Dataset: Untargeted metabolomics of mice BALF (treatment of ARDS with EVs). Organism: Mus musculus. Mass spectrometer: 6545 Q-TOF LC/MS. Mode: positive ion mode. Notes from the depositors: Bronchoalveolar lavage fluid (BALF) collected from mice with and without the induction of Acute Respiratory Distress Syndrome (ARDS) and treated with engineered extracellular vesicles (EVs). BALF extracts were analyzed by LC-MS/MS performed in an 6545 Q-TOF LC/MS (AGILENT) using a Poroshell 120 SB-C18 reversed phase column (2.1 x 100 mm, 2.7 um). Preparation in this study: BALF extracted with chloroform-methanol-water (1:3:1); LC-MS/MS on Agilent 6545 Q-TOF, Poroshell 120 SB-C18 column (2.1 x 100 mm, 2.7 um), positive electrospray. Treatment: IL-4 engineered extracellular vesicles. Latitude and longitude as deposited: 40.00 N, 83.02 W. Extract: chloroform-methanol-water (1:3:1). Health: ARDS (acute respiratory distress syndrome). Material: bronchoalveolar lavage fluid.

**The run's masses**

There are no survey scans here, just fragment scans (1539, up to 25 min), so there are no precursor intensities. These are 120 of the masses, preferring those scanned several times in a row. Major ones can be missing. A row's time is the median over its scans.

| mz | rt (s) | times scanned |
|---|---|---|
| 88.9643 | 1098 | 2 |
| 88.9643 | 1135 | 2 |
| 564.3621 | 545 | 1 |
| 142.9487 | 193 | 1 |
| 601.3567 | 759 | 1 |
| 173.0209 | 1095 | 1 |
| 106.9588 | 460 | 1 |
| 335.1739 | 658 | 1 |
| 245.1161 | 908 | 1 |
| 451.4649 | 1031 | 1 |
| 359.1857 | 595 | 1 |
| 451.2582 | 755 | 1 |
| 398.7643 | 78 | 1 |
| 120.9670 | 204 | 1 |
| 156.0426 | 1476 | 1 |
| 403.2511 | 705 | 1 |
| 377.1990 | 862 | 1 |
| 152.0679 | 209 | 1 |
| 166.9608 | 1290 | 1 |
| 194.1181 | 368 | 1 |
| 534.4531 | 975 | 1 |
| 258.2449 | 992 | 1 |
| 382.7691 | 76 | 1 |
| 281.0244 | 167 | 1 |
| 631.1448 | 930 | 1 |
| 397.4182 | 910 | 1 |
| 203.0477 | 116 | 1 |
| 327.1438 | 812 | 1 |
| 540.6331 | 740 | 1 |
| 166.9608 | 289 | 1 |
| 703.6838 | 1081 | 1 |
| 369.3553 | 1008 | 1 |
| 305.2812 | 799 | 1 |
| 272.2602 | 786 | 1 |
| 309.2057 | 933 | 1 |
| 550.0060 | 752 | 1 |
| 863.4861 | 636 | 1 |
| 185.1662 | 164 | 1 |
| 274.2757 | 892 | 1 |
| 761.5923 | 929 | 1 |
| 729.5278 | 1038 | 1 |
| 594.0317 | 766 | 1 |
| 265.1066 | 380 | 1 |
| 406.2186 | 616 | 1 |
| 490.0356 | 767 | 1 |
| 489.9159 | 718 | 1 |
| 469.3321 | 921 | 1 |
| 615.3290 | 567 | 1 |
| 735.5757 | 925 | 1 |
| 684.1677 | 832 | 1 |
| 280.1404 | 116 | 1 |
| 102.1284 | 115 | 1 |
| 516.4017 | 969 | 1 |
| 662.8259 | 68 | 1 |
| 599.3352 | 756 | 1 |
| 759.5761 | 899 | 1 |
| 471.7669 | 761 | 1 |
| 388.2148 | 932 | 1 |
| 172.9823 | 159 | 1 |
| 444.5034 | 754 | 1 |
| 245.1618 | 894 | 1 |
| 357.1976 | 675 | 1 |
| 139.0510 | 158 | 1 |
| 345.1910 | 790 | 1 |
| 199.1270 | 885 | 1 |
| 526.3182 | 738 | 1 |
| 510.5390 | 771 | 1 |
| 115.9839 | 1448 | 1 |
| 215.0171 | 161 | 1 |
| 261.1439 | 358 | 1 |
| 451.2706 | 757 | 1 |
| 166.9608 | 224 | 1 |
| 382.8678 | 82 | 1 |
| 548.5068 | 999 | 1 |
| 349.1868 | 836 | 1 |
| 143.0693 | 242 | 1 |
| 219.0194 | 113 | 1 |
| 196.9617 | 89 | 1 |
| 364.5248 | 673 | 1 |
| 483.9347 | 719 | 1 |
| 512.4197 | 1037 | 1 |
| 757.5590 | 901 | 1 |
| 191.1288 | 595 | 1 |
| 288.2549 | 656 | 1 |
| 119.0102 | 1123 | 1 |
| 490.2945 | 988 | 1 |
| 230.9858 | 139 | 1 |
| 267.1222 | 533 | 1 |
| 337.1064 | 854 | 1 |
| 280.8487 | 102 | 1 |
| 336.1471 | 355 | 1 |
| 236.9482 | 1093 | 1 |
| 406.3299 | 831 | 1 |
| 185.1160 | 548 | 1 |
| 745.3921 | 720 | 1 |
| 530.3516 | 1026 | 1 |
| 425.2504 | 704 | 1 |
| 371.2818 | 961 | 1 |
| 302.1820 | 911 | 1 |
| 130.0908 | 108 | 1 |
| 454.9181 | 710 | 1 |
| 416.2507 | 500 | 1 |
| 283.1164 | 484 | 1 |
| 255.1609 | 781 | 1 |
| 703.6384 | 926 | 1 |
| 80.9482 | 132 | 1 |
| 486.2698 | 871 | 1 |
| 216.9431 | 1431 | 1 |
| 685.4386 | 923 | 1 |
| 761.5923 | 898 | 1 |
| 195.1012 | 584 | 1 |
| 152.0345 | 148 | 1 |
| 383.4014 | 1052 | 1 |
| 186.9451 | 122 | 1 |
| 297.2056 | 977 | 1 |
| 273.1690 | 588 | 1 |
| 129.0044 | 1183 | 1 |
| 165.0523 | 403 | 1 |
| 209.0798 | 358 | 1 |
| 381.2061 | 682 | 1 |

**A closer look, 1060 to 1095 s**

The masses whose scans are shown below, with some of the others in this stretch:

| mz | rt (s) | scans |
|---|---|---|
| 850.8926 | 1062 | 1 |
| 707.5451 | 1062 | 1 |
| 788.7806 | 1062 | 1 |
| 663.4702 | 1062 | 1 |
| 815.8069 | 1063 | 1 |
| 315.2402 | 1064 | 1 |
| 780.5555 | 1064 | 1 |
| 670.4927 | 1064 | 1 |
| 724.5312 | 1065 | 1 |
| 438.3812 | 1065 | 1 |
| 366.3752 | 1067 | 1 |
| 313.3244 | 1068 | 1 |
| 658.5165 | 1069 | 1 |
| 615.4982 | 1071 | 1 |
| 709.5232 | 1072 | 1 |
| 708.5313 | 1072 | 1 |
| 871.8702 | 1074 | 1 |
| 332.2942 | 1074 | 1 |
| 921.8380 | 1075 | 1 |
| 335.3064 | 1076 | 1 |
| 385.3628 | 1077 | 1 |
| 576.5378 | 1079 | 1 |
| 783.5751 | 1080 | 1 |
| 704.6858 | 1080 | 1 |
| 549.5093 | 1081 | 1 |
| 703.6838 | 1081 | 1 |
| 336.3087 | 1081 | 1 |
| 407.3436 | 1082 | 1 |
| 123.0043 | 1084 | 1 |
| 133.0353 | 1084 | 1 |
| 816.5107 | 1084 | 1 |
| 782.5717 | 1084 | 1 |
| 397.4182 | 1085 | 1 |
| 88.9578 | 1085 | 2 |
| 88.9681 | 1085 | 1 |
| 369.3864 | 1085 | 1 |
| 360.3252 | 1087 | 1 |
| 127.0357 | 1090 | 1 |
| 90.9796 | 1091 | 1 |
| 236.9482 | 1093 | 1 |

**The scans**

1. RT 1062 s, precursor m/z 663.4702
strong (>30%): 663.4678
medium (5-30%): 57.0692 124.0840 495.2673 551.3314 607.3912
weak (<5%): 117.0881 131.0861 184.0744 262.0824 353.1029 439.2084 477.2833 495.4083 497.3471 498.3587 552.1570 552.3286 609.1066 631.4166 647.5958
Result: Best ion formula, uncertain: C33H68NaO11+. Another ion of the same compound would help confirm this.

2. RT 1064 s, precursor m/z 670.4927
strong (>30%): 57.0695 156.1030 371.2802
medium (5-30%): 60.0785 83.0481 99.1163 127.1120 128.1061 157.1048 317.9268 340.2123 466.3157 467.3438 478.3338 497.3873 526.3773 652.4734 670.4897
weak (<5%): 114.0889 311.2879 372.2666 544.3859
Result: No confident formula. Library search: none.

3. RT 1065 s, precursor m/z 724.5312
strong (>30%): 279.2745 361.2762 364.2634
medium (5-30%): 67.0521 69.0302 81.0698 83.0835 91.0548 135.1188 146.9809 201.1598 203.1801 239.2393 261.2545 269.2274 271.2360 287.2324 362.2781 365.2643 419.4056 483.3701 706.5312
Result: Ion formula C41H75NO7P+; adduct and structure open. Likely class: Glycerophospholipids.
Peaks:
- 81.0698 C6H9+
- 91.0548 C7H7+
- 203.1801 C15H23+
- 269.2274 C20H29+
- 361.2762 C23H37O3+

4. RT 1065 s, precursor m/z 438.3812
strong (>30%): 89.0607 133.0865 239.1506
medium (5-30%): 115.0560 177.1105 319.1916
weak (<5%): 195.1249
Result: C23H52NO6+; most likely C23H48O6 as [M+NH4]+. No structure assigned.
Peaks:
- 239.1506 C10H23O6+
Candidates for C23H48O6 [M+NH4]+, with the chance of each:
- 2-[2-[2-[2-(2-tridecoxyethoxy)ethoxy]ethoxy]ethoxy]ethanol, CCCCCCCCCCCCCOCCOCCOCCOCCOCCO 0.14
- CCCCCCCCCCCC(C)OCCOCCOCCOCCOCCO (in silico) 0.09
- CCCCCCCC(CCCCC)OCCOCCOCCOCCOCCO 0.03
- other 0.74

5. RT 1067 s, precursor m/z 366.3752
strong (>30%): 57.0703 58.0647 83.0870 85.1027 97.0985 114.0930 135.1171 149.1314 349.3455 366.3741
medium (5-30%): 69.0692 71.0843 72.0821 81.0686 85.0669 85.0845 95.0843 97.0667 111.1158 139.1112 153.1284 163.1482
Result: Probably FA 24:1 amide, C24H47NO, as [M+H]+.

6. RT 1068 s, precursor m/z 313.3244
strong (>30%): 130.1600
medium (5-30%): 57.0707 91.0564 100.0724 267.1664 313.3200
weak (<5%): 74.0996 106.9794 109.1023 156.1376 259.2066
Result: Best ion formula, uncertain: C19H41N2O+. A better scan would help confirm this.
Peaks:
- 57.0707 C4H9+
- 130.1600 C8H20N+
- 313.3200 C19H41N2O+ (precursor)
Candidates for C19H40N2O [M+H]+, with the chance of each:
- 1-decyl-3-octylurea, CCCCCCCCCCNC(=O)NCCCCCCCC 0.23
- other 0.77

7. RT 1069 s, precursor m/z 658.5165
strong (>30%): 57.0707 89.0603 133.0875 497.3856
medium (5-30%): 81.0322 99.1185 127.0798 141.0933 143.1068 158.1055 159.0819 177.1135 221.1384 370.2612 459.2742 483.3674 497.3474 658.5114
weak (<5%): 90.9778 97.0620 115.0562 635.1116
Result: Best ion formula, uncertain: C33H72NO11+. A better scan would help confirm this.
Peaks:
- 57.0707 C4H9+
- 89.0603 C4H9O2+
- 143.1068 C8H15O2+
- 159.0819 C11H11O+
- 177.1135 C8H17O4+
- 221.1384 C10H21O5+
- 658.5114 C33H72NO11+ (precursor)
Candidates for C33H68O11 [M+NH4]+, with the chance of each:
- C13-Alcohol-10-ethoxylate, CCCCCCCCCCCCCOCCOCCOCCOCCOCCOCCOCCOCCOCCOCCO 0.20
- other 0.80

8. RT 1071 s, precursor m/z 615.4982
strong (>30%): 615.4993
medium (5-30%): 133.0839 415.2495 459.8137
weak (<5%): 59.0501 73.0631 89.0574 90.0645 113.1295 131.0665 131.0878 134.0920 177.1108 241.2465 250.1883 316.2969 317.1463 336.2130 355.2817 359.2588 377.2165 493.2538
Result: Best ion formula, uncertain: C37H68NaO5+. This spectrum alone may not be enough to confirm it.

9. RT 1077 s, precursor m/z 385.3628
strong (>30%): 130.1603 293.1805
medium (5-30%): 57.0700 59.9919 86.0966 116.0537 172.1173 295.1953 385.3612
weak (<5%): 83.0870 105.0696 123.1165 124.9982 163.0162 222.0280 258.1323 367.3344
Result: C23H49N2S+; most likely C23H48N2S as [M+H]+. No structure assigned. Likely class: Thioureas. A better scan would help confirm this.
Peaks:
- 57.0700 C4H9+
- 86.0966 C5H12N+
- 116.0537 C5H10NS+
- 130.1603 C8H20N+
- 385.3612 C23H49N2S+ (precursor)
Candidates for C23H48N2S [M+H]+, with the chance of each:
- CCCCCCCCCCCCCCNC(=S)N(CCCC)CCCC (in silico) 0.18
- other 0.82

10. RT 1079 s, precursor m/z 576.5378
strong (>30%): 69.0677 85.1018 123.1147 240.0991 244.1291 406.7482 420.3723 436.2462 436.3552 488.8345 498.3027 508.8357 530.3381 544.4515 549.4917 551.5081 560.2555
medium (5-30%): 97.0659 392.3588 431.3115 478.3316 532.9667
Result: No confident formula. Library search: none.

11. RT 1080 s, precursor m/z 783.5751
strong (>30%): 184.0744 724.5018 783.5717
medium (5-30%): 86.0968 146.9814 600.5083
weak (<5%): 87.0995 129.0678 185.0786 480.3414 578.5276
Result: Neutral losses: C3H9N to 724.5018. No confident formula. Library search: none.

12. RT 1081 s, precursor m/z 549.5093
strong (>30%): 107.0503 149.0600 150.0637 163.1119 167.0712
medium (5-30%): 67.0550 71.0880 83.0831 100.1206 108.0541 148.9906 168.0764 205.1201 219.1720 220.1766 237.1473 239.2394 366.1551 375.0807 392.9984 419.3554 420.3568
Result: [M+NH4]+ of C35H62O3; a weak lead is Irganox 1076, CCCCCCCCCCCCCCCCCCOC(=O)CCc1cc(C(C)(C)C)c(O)c(C(C)(C)C)c1 or something close to it. What was isolated is the M+1 isotope of that ion.

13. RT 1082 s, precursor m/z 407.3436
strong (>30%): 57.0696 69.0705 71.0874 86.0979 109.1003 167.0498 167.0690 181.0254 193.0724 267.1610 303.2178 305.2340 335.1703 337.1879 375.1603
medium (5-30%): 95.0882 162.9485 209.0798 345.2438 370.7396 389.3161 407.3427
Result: Appears at about the same time as scan 9, and the two masses fit one molecule, C23H48N2S, as [M+H]+ there and [M+Na]+ here. Without that clue: No confident formula. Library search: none.

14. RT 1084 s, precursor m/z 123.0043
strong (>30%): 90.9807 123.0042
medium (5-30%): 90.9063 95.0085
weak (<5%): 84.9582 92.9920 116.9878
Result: Likely inorganic or metal-containing ion.

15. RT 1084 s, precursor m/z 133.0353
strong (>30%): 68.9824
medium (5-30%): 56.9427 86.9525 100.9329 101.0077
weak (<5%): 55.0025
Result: Probably not a sample metabolite as such: magnesium adduct ion, MgC3H9O4+.

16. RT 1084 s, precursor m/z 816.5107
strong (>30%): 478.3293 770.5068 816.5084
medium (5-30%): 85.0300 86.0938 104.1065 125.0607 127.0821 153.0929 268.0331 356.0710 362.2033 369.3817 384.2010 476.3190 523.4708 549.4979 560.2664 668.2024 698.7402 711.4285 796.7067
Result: Neutral losses: CH2O2 to 770.5068. No confident formula. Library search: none.

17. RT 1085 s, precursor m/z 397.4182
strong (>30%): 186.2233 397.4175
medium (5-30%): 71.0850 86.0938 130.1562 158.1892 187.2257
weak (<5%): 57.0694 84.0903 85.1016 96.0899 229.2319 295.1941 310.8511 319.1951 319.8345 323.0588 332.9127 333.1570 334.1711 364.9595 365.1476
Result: Ion formula C25H53N2O+; adduct and structure open. A better scan would help confirm this.

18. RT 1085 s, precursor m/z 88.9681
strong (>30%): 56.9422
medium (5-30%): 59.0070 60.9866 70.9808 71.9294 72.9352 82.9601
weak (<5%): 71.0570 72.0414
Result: Likely inorganic or metal-containing ion.

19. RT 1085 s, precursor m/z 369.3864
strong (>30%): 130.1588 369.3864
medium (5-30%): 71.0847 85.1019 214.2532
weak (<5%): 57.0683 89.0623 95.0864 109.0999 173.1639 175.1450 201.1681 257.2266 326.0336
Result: Best ion formula, uncertain: C23H49N2O+. A better scan would help confirm this.
Peaks:
- 85.1019 C6H13+
- 95.0864 C7H11+
- 130.1588 C8H20N+
- 214.2532 C14H32N+
- 369.3864 C23H49N2O+ (precursor)

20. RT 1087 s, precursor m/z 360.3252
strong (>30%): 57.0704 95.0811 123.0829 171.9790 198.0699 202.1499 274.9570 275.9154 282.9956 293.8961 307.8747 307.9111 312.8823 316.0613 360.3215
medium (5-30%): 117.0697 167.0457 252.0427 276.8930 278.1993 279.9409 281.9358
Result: No confident formula. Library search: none.

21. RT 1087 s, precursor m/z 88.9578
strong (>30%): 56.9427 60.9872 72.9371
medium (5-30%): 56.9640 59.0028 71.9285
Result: Likely inorganic or metal-containing ion.

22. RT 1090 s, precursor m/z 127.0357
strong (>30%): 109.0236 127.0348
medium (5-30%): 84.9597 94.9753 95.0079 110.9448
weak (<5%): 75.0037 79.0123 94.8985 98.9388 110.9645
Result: Probably not a sample metabolite as such: magnesium adduct ion, MgC3H7N2O2+. A better scan would help confirm this.

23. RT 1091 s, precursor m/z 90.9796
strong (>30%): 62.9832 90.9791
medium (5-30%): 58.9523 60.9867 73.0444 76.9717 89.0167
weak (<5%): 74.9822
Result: Likely inorganic or metal-containing ion.

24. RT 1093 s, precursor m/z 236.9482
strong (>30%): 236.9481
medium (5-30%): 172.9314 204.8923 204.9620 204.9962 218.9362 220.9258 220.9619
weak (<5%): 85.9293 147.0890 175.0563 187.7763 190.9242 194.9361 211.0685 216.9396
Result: Likely inorganic or metal-containing ion.

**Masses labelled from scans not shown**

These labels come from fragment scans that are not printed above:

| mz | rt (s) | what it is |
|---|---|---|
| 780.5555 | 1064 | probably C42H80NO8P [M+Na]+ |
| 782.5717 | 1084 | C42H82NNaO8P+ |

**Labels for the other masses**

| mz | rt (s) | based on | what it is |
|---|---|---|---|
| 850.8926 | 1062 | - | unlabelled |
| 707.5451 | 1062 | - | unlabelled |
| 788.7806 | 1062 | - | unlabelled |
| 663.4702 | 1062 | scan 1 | tentatively C33H68NaO11+ |
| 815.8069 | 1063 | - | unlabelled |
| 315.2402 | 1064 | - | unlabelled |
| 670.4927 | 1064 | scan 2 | unlabelled |
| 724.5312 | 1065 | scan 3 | C41H75NO7P+ |
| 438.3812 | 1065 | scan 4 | probably C23H48O6 [M+NH4]+ |
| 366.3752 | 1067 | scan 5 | likely FA 24:1 amide, C24H47NO [M+H]+, usually a lab contaminant |
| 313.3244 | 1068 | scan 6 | tentatively C19H41N2O+ |
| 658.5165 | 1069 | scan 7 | tentatively C33H72NO11+ |
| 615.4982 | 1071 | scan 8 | tentatively C37H68NaO5+ |
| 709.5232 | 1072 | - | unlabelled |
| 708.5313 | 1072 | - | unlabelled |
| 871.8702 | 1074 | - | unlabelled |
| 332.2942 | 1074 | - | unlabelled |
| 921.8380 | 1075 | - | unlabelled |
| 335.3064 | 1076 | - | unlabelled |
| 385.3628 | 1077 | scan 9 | probably C23H48N2S [M+H]+ |
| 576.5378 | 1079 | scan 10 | unlabelled |
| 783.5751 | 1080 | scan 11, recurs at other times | unlabelled (perhaps background, or a peak's tail) |
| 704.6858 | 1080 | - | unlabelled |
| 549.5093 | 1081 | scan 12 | perhaps an isotope peak of C35H66NO3+ |
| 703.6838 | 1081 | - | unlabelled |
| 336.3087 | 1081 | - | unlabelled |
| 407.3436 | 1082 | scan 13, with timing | probably [M+Na]+ of the molecule that gives 385.3628 (C23H48N2S) |
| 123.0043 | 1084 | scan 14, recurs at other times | probably an inorganic or metal-containing ion (perhaps background, or a peak's tail) |
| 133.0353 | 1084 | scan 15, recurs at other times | probably a magnesium adduct ion (perhaps background, or a peak's tail) |
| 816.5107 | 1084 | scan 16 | unlabelled |
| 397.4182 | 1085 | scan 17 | probably C25H53N2O+ |
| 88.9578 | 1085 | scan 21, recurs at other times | probably an inorganic or metal-containing ion (perhaps background, or a peak's tail) |
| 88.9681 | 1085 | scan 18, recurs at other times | probably an inorganic or metal-containing ion (perhaps background, or a peak's tail) |
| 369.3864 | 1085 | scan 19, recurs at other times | tentatively C23H49N2O+ (perhaps background, or a peak's tail) |
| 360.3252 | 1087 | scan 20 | unlabelled |
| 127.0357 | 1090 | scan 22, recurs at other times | probably a magnesium adduct ion (perhaps background, or a peak's tail) |
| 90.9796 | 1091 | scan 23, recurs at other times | probably an inorganic or metal-containing ion (perhaps background, or a peak's tail) |
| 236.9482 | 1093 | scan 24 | probably an inorganic or metal-containing ion |

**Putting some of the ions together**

- At 1077 s, 2 masses probably come from one molecule, C23H48N2S: 385.3628 [M+H]+ and 407.3436 [M+Na]+.